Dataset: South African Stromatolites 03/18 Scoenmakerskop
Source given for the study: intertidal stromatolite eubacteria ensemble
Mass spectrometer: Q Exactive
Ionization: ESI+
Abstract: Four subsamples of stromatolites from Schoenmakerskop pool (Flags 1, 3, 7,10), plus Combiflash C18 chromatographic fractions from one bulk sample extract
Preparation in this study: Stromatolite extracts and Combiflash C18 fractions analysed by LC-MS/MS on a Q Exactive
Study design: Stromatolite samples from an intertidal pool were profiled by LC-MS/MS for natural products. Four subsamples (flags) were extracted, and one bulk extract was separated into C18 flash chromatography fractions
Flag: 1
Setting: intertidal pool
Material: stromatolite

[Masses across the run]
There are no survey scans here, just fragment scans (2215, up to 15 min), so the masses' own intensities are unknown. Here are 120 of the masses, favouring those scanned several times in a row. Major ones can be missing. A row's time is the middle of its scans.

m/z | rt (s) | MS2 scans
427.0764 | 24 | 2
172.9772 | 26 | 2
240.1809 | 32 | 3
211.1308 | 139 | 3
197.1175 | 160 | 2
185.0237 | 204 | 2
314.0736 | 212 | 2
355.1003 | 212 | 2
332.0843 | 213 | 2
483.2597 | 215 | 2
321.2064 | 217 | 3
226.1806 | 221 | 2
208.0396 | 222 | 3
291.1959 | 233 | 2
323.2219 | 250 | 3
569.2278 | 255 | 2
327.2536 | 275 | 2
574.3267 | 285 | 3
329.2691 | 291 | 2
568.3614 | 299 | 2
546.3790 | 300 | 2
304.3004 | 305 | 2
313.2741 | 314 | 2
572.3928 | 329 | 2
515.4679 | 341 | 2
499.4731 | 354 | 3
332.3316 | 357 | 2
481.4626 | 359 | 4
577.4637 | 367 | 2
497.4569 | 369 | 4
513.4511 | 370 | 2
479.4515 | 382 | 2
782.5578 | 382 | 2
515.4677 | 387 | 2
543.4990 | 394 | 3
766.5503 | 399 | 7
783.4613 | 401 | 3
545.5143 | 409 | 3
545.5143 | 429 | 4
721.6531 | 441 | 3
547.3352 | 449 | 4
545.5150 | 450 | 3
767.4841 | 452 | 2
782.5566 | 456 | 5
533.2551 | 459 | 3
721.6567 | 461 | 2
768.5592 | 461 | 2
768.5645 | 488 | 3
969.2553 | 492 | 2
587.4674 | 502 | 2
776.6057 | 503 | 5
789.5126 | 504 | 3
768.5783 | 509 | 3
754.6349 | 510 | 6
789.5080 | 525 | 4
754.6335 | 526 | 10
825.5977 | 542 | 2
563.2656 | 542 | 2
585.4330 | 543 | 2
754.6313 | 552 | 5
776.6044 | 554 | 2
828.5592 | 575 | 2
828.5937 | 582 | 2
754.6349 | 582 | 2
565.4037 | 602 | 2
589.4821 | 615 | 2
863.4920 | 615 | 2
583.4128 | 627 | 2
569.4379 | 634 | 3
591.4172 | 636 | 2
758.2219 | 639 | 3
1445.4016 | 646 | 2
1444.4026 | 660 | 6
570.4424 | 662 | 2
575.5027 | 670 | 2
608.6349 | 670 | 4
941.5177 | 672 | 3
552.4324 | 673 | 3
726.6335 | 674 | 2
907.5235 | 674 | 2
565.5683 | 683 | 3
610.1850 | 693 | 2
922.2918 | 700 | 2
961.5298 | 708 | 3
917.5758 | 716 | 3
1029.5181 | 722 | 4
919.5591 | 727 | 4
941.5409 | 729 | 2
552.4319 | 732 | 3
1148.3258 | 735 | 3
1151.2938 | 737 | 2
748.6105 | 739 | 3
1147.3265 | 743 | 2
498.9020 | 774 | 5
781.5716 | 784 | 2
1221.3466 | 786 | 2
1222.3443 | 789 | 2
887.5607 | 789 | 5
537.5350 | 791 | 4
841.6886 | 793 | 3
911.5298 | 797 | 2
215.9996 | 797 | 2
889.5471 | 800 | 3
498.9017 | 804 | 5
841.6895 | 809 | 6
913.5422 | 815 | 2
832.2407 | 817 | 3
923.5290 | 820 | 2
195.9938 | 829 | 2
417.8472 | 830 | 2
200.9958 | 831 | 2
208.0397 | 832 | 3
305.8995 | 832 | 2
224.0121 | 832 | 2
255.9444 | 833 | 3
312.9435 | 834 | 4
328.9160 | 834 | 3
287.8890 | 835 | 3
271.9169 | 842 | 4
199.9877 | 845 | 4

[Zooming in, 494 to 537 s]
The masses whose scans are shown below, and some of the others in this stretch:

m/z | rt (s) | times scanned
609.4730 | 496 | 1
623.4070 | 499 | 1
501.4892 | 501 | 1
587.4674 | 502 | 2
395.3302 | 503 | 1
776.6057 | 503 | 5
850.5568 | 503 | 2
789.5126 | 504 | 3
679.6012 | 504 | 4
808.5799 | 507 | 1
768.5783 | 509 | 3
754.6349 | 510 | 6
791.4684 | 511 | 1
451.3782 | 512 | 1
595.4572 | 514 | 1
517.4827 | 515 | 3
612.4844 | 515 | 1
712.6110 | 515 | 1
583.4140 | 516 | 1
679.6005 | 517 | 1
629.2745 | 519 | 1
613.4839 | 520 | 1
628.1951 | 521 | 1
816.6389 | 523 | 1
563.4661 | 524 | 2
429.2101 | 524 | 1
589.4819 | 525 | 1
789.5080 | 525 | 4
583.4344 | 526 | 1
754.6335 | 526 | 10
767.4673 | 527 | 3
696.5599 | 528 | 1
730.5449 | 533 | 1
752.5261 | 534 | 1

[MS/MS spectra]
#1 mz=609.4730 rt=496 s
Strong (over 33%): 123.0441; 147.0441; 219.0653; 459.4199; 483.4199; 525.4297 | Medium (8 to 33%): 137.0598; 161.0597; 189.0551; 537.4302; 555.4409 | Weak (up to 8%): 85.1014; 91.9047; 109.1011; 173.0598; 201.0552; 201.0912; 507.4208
Tentative composition C36H65O7+.
Fragment ions: 85.1014: C6H13+ | 109.1011: C8H13+ | 123.0441: C7H7O2+ | 137.0598: C8H9O2+ | 147.0441: C9H7O2+ | 161.0597: C10H9O2+ | 173.0598: C11H9O2+ | 189.0551: C11H9O3+ | 201.0552: C12H9O3+ | 201.0912: C13H13O2+ | 219.0653: C12H11O4+ | 459.4199: C31H55O2+ | 483.4199: C33H55O2+ | 507.4208: C35H55O2+ | 525.4297: C35H57O3+ | 537.4302: C36H57O3+ | 555.4409: C36H59O4+ (3 H2O lost)

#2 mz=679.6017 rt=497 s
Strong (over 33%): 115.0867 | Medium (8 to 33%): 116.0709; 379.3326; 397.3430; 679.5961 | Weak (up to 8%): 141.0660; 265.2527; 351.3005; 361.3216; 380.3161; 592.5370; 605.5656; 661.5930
Likely formula C41H78N2O5 ([M+H]+, ion C41H79N2O5+).
Chance of each structure for C41H78N2O5 [M+H]+: CCCCCCCCC=CCCCCCCCC(=O)OC(CCCCCCCCCCCCCCC)CC(=O)NC(CCCN)C(=O)O (in silico), p=0.10 | CCCCCCCCC=CCCCCCCCC(=O)OC(CCCCCCCCC)CCCCCCCC(=O)NC(CCCN)C(=O)O, p=0.10 | not listed, p=0.80
Fragment ions: 115.0867: C5H11N2O+ | 116.0709: C5H10NO2+ | 361.3216: C23H41N2O+ | 379.3326: C23H43N2O2+ | 380.3161: C23H42NO3+ | 397.3430: C23H45N2O3+ | 679.5961: C41H79N2O5+ (precursor)

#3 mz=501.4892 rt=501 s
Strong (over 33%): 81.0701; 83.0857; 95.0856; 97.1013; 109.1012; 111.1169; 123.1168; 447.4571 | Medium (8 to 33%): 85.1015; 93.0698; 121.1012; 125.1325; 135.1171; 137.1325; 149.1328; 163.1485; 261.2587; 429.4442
The ion is C31H65O4+.
Fragment ions: 81.0701: C6H9+ | 83.0857: C6H11+ | 85.1015: C6H13+ | 93.0698: C7H9+ | 95.0856: C7H11+ | 97.1013: C7H13+ | 109.1012: C8H13+ | 111.1169: C8H15+ | 121.1012: C9H13+ | 123.1168: C9H15+ | 125.1325: C9H17+ | 135.1171: C10H15+ | 137.1325: C10H17+ | 149.1328: C11H17+ | 163.1485: C12H19+ | 261.2587: C19H33+ | 429.4442: C31H57+ | 447.4571: C31H59O+ (3 H2O lost)

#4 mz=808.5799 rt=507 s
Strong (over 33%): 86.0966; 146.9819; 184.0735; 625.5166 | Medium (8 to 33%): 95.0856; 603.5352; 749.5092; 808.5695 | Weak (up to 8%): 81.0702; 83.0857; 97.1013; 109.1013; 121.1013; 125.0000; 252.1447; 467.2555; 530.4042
Tentative composition C44H84NNaO8P+.
Fragment ions: 81.0702: C6H9+ | 83.0857: C6H11+ | 86.0966: C5H12N+ | 95.0856: C7H11+ | 97.1013: C7H13+ | 109.1013: C8H13+ | 146.9819: C2H5NaO4P+ | 749.5092: C41H75NaO8P+ (C3H9N lost)

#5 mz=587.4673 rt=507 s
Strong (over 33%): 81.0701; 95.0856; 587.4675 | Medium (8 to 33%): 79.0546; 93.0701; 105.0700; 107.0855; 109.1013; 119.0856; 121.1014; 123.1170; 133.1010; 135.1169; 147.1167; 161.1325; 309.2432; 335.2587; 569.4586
Tentative composition C37H63O5+.
Fragment ions: 79.0546: C6H7+ | 81.0701: C6H9+ | 93.0701: C7H9+ | 95.0856: C7H11+ | 105.0700: C8H9+ | 107.0855: C8H11+ | 109.1013: C8H13+ | 119.0856: C9H11+ | 121.1014: C9H13+ | 123.1170: C9H15+ | 133.1010: C10H13+ | 135.1169: C10H15+ | 147.1167: C11H15+ | 161.1325: C12H17+ | 309.2432: C19H33O3+ | 335.2587: C21H35O3+ | 569.4586: C37H61O4+ (H2O lost) | 587.4675: C37H63O5+ (precursor)

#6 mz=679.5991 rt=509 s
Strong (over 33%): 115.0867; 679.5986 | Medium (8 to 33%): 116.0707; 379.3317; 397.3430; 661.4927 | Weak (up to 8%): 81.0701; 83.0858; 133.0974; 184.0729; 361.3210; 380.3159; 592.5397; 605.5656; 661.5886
Likely formula C41H78N2O5 ([M+H]+, ion C41H79N2O5+).
Chance of each structure for C41H78N2O5 [M+H]+: CCCCCCCCC=CCCCCCCCC(=O)OC(CCCCCCCCCCCCCCC)CC(=O)NC(CCCN)C(=O)O (in silico), p=0.10 | CCCCCCCCC=CCCCCCCCC(=O)OC(CCCCCCCCC)CCCCCCCC(=O)NC(CCCN)C(=O)O, p=0.10 | not listed, p=0.80
Fragment ions: 115.0867: C5H11N2O+ | 116.0707: C5H10NO2+ | 133.0974: C5H13N2O2+ | 361.3210: C23H41N2O+ | 379.3317: C23H43N2O2+ | 380.3159: C23H42NO3+ | 397.3430: C23H45N2O3+ | 679.5986: C41H79N2O5+ (precursor)

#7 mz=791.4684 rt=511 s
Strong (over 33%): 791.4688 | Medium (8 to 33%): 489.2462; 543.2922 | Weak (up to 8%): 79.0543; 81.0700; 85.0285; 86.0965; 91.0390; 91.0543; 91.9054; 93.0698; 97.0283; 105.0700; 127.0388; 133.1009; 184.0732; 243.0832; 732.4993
By mass alone: 133.1009 C10H13+, 127.0388 C6H7O3+, 105.0700 C8H9+, 97.0283 C5H5O2+, 93.0698 C7H9+, 91.0543 C7H7+, 91.0390 C3H7O3+, 86.0965 C5H12N+, 85.0285 C4H5O2+, 81.0700 C6H9+, 79.0543 C6H7+.

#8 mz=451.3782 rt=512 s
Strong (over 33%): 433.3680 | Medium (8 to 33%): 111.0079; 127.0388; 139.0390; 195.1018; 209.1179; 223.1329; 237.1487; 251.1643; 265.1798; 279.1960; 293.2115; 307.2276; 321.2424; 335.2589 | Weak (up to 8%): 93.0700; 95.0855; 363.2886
The ion is C28H51O4+.
Fragment ions: 93.0700: C7H9+ | 95.0855: C7H11+ | 111.0079: C5H3O3+ | 127.0388: C6H7O3+ | 139.0390: C7H7O3+ | 195.1018: C11H15O3+ | 209.1179: C12H17O3+ | 223.1329: C13H19O3+ | 237.1487: C14H21O3+ | 251.1643: C15H23O3+ | 265.1798: C16H25O3+ | 279.1960: C17H27O3+ | 293.2115: C18H29O3+ | 307.2276: C19H31O3+ | 321.2424: C20H33O3+ | 335.2589: C21H35O3+ | 363.2886: C23H39O3+ (C5H12O lost) | 433.3680: C28H49O3+ (H2O lost)

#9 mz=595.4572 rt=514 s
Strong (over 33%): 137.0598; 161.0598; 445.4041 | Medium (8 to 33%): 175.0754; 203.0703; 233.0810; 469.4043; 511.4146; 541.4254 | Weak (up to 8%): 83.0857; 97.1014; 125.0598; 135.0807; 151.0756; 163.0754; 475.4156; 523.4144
Likely formula C35H62O7 ([M+H]+, ion C35H63O7+).
Fragment ions: 135.0807: C9H11O+ | 137.0598: C8H9O2+ | 151.0756: C9H11O2+ | 161.0598: C10H9O2+ | 175.0754: C11H11O2+ | 203.0703: C12H11O3+ | 233.0810: C13H13O4+ | 445.4041: C30H53O2+ | 469.4043: C32H53O2+ | 511.4146: C34H55O3+ | 523.4144: C35H55O3+ | 541.4254: C35H57O4+ (3 H2O lost)

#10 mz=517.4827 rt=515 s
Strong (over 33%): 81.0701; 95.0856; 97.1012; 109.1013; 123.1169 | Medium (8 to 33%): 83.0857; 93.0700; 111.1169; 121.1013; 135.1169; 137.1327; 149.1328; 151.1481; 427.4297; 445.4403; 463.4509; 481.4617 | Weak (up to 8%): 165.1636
Likely formula C31H64O5 ([M+H]+, ion C31H65O5+).
Fragment ions: 81.0701: C6H9+ | 83.0857: C6H11+ | 93.0700: C7H9+ | 95.0856: C7H11+ | 97.1012: C7H13+ | 109.1013: C8H13+ | 111.1169: C8H15+ | 121.1013: C9H13+ | 123.1169: C9H15+ | 135.1169: C10H15+ | 137.1327: C10H17+ | 149.1328: C11H17+ | 151.1481: C11H19+ | 165.1636: C12H21+ | 427.4297: C31H55+ | 445.4403: C31H57O+ | 463.4509: C31H59O2+ (3 H2O lost) | 481.4617: C31H61O3+ (2 H2O lost)

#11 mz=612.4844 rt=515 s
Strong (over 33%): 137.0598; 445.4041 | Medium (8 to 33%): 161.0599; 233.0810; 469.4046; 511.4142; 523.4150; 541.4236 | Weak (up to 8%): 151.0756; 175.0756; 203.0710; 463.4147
Elutes with scan 9, and together they fit one molecule, C35H62O7, as [M+H]+ there and [M+NH4]+ here. So this ion is probably C35H66NO7+.
Fragment ions: 137.0598: C8H9O2+ | 151.0756: C9H11O2+ | 161.0599: C10H9O2+ | 175.0756: C11H11O2+ | 203.0710: C12H11O3+ | 233.0810: C13H13O4+ | 445.4041: C30H53O2+ | 469.4046: C32H53O2+ | 511.4142: C34H55O3+ | 523.4150: C35H55O3+ | 541.4236: C35H57O4+

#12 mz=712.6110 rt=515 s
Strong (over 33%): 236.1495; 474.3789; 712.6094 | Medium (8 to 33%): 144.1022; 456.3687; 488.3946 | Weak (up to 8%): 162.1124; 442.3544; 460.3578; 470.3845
DGTS 32:0, C42H81NO7, [M+H]+; DGTS or DGTA betaine lipid by its class-specific fragments.
Fragment ions: 144.1022: C7H14NO2+ | 162.1124: C7H16NO3+ | 236.1495: C10H22NO5+ | 456.3687: C26H50NO5+ | 470.3845: C27H52NO5+ | 474.3789: C26H52NO6+ | 488.3946: C27H54NO6+ | 712.6094: C42H82NO7+ (precursor)

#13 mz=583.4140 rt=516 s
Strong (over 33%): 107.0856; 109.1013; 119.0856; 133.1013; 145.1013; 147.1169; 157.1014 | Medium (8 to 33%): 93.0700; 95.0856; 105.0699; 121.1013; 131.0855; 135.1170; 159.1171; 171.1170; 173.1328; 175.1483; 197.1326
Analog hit: Astaxanthin | CC(C=CC=C(C)C=CC1C(C)C(=O)C(=O)CC1(C)C)=CC=CC=C(C)C=CC=C(C)C=CC1C(C)C(=O)C(=O)CC1(C)C | [M+H]+ | delta -13.9793 | +H2 -O. That gives C40H54O3 ([M+H]+). Likely change: a carbonyl reduced to CH2. The formula is firmer than the structure.
Fragment ions: 93.0700: C7H9+ | 95.0856: C7H11+ | 105.0699: C8H9+ | 107.0856: C8H11+ | 109.1013: C8H13+ | 119.0856: C9H11+ | 121.1013: C9H13+ | 131.0855: C10H11+ | 133.1013: C10H13+ | 135.1170: C10H15+ | 145.1013: C11H13+ | 147.1169: C11H15+ | 157.1014: C12H13+ | 159.1171: C12H15+ | 171.1170: C13H15+ | 173.1328: C13H17+ | 175.1483: C13H19+ | 197.1326: C15H17+

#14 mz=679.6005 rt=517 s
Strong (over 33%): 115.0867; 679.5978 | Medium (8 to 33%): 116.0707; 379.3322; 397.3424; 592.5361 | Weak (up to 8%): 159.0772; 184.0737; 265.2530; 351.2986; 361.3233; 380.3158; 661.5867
Likely formula C41H78N2O5 ([M+H]+, ion C41H79N2O5+).
Chance of each structure for C41H78N2O5 [M+H]+: CCCCCCCCC=CCCCCCCCC(=O)OC(CCCCCCCCCCCCCCC)CC(=O)NC(CCCN)C(=O)O (in silico), p=0.10 | CCCCCCCCC=CCCCCCCCC(=O)OC(CCCCCCCCC)CCCCCCCC(=O)NC(CCCN)C(=O)O, p=0.10 | not listed, p=0.80
Fragment ions: 115.0867: C5H11N2O+ | 116.0707: C5H10NO2+ | 265.2530: C18H33O+ | 361.3233: C23H41N2O+ | 379.3322: C23H43N2O2+ | 380.3158: C23H42NO3+ | 397.3424: C23H45N2O3+ | 679.5978: C41H79N2O5+ (precursor)

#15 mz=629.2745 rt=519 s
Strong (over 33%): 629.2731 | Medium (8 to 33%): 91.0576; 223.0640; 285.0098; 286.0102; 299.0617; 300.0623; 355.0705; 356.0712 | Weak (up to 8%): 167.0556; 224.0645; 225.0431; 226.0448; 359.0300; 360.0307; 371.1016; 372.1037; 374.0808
Reads as siloxane background ion.

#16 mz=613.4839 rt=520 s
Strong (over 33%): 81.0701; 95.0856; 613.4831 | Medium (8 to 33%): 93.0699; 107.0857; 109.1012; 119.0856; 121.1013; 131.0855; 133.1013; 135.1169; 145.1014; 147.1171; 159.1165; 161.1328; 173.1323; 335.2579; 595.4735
The ion is C39H65O5+. Class: Glycerolipids.
Fragment ions: 81.0701: C6H9+ | 93.0699: C7H9+ | 95.0856: C7H11+ | 107.0857: C8H11+ | 109.1012: C8H13+ | 119.0856: C9H11+ | 121.1013: C9H13+ | 131.0855: C10H11+ | 133.1013: C10H13+ | 135.1169: C10H15+ | 145.1014: C11H13+ | 147.1171: C11H15+ | 159.1165: C12H15+ | 161.1328: C12H17+ | 173.1323: C13H17+ | 335.2579: C21H35O3+ | 595.4735: C39H63O4+ (H2O lost) | 613.4831: C39H65O5+ (precursor)

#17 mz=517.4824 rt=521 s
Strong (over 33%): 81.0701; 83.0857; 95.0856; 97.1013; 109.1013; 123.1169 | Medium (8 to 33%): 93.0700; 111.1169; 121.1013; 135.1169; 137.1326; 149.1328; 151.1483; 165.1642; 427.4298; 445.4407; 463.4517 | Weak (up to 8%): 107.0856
Likely formula C31H64O5 ([M+H]+, ion C31H65O5+).
Fragment ions: 81.0701: C6H9+ | 83.0857: C6H11+ | 93.0700: C7H9+ | 95.0856: C7H11+ | 97.1013: C7H13+ | 107.0856: C8H11+ | 109.1013: C8H13+ | 111.1169: C8H15+ | 121.1013: C9H13+ | 123.1169: C9H15+ | 135.1169: C10H15+ | 137.1326: C10H17+ | 149.1328: C11H17+ | 151.1483: C11H19+ | 165.1642: C12H21+ | 427.4298: C31H55+ | 445.4407: C31H57O+ | 463.4517: C31H59O2+ (3 H2O lost)

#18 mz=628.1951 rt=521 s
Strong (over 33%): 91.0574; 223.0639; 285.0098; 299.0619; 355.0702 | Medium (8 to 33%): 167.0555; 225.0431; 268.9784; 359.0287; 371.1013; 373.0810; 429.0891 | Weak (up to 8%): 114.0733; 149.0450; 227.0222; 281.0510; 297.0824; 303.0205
Reads as siloxane background ion.

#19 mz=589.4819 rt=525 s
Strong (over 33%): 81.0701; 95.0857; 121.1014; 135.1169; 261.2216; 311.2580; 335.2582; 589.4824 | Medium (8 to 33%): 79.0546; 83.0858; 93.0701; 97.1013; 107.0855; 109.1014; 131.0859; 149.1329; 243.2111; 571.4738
Likely formula C37H64O5 ([M+H]+, ion C37H65O5+).
Fragment ions: 79.0546: C6H7+ | 81.0701: C6H9+ | 83.0858: C6H11+ | 93.0701: C7H9+ | 95.0857: C7H11+ | 97.1013: C7H13+ | 107.0855: C8H11+ | 109.1014: C8H13+ | 121.1014: C9H13+ | 131.0859: C10H11+ | 135.1169: C10H15+ | 149.1329: C11H17+ | 243.2111: C18H27+ | 261.2216: C18H29O+ | 311.2580: C19H35O3+ | 335.2582: C21H35O3+ | 571.4738: C37H63O4+ (H2O lost) | 589.4824: C37H65O5+ (precursor)

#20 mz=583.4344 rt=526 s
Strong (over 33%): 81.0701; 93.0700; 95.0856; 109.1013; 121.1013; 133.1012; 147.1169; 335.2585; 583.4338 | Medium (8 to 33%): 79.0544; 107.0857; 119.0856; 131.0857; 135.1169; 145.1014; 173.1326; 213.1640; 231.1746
Level 3: related to DG 36:6, with -C2H6 (-30.0470 Da). That gives C37H58O5 ([M+H]+). The scaffold is a hypothesis.
Fragment ions: 79.0544: C6H7+ | 81.0701: C6H9+ | 93.0700: C7H9+ | 95.0856: C7H11+ | 107.0857: C8H11+ | 109.1013: C8H13+ | 119.0856: C9H11+ | 121.1013: C9H13+ | 131.0857: C10H11+ | 133.1012: C10H13+ | 135.1169: C10H15+ | 145.1014: C11H13+ | 147.1169: C11H15+ | 173.1326: C13H17+ | 231.1746: C16H23O+ | 335.2585: C21H35O3+ | 583.4338: C37H59O5+ (precursor)

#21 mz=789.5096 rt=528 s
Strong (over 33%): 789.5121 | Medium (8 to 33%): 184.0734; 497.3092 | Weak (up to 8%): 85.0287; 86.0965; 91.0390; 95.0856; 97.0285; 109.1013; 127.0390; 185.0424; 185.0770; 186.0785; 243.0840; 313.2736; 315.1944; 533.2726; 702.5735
By mass alone: 97.0285 C5H5O2+, 95.0856 C7H11+, 91.0390 C3H7O3+, 86.0965 C5H12N+, 85.0287 C4H5O2+.

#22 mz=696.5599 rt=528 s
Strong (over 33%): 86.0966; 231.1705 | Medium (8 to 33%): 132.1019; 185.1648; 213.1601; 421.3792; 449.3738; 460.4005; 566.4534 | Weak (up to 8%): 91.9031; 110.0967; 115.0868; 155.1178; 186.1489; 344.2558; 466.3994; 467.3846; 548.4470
Likely formula C38H70N4O6 ([M+NH4]+, ion C38H74N5O6+).
Fragment ions: 86.0966: C5H12N+ | 115.0868: C5H11N2O+ | 132.1019: C6H14NO2+ | 185.1648: C10H21N2O+ | 186.1489: C10H20NO2+ | 213.1601: C11H21N2O2+ | 231.1705: C11H23N2O3+ | 421.3792: C26H49N2O2+ | 449.3738: C27H49N2O3+ | 466.3994: C27H52N3O3+ | 467.3846: C27H51N2O4+ | 566.4534: C32H60N3O5+

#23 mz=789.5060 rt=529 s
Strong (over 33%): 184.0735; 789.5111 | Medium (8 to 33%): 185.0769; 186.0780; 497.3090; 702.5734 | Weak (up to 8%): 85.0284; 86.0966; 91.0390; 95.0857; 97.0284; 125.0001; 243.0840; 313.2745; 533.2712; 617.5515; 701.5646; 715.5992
By mass alone: 97.0284 C5H5O2+, 95.0857 C7H11+, 86.0966 C5H12N+, 85.0284 C4H5O2+.

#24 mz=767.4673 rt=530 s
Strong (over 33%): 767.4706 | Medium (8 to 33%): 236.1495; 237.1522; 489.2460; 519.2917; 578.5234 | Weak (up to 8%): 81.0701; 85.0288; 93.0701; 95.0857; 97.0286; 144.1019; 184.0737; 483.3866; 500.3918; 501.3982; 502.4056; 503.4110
By mass alone: 144.1019 C7H14NO2+, 97.0286 C5H5O2+, 95.0857 C7H11+, 93.0701 C7H9+, 85.0288 C4H5O2+, 81.0701 C6H9+.

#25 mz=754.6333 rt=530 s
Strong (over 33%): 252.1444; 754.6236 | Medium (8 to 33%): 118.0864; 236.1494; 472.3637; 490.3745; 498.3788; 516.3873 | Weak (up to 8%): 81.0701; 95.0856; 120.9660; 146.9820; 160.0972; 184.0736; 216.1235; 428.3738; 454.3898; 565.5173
By mass alone: 118.0864 C5H12NO2+, 95.0856 C7H11+, 81.0701 C6H9+.

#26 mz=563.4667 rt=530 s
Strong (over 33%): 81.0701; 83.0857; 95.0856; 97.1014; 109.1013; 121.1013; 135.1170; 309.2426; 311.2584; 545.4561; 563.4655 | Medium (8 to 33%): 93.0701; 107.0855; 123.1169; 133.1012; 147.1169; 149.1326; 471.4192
Tentative composition C35H63O5+.
Fragment ions: 81.0701: C6H9+ | 83.0857: C6H11+ | 93.0701: C7H9+ | 95.0856: C7H11+ | 97.1014: C7H13+ | 107.0855: C8H11+ | 109.1013: C8H13+ | 121.1013: C9H13+ | 123.1169: C9H15+ | 133.1012: C10H13+ | 135.1170: C10H15+ | 147.1169: C11H15+ | 149.1326: C11H17+ | 309.2426: C19H33O3+ | 311.2584: C19H35O3+ | 471.4192: C32H55O2+ (C3H8O3 lost) | 545.4561: C35H61O4+ (H2O lost) | 563.4655: C35H63O5+ (precursor)

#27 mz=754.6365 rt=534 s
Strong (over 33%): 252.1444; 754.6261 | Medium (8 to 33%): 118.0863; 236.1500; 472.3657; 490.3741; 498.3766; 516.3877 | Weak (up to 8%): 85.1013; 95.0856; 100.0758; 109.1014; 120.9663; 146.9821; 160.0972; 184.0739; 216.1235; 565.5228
By mass alone: 160.0972 C7H14NO3+, 118.0863 C5H12NO2+, 109.1014 C8H13+, 100.0758 C5H10NO+, 95.0856 C7H11+, 85.1013 C6H13+.

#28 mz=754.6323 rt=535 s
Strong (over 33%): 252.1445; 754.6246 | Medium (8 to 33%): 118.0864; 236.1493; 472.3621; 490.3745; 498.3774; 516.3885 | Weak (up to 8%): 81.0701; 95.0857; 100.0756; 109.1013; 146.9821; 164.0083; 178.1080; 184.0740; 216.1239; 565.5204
By mass alone: 118.0864 C5H12NO2+, 109.1013 C8H13+, 100.0756 C5H10NO+, 95.0857 C7H11+, 81.0701 C6H9+. Tentative formulas, best first: C43H84N3O7+, score 0.21.

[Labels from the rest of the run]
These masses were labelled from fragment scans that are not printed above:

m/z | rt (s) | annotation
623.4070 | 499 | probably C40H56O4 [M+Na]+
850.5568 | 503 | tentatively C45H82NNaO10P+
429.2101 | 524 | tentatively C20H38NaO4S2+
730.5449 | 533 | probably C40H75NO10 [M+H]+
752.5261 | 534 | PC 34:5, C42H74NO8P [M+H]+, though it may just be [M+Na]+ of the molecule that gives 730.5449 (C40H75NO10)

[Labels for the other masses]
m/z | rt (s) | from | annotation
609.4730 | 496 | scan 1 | tentatively C36H65O7+
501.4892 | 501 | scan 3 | C31H65O4+
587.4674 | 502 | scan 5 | tentatively C37H63O5+
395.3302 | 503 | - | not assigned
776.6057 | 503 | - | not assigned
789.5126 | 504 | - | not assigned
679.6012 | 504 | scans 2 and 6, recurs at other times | probably C41H78N2O5 [M+H]+ (perhaps background, or a peak's tail)
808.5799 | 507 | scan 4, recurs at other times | tentatively C44H84NNaO8P+ (perhaps background, or a peak's tail)
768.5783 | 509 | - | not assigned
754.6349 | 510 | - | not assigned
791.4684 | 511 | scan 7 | not assigned
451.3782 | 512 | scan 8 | C28H51O4+
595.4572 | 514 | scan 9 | probably C35H62O7 [M+H]+
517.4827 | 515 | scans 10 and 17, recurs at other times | probably C31H64O5 [M+H]+ (perhaps background, or a peak's tail)
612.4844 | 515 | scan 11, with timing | probably [M+NH4]+ of the molecule that gives 595.4572 (C35H62O7)
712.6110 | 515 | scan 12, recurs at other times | DGTS 32:0, C42H81NO7 [M+H]+ (perhaps background, or a peak's tail)
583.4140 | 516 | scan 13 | probably C40H54O3 [M+H]+
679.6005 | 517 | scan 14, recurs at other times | probably C41H78N2O5 [M+H]+ (perhaps background, or a peak's tail)
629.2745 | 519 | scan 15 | probably a siloxane background ion
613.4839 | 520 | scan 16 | C39H65O5+
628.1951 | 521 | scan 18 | probably a siloxane background ion
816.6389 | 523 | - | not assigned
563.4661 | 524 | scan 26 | tentatively C35H63O5+
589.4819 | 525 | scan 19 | probably C37H64O5 [M+H]+
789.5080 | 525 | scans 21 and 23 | not assigned
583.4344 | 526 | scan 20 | probably C37H58O5 [M+H]+
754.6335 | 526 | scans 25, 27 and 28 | not assigned
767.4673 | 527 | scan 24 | not assigned
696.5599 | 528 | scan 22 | probably C38H70N4O6 [M+NH4]+

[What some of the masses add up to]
- At 514 s, 2 masses probably come from one molecule, C35H62O7: 595.4572 [M+H]+ and 612.4844 [M+NH4]+.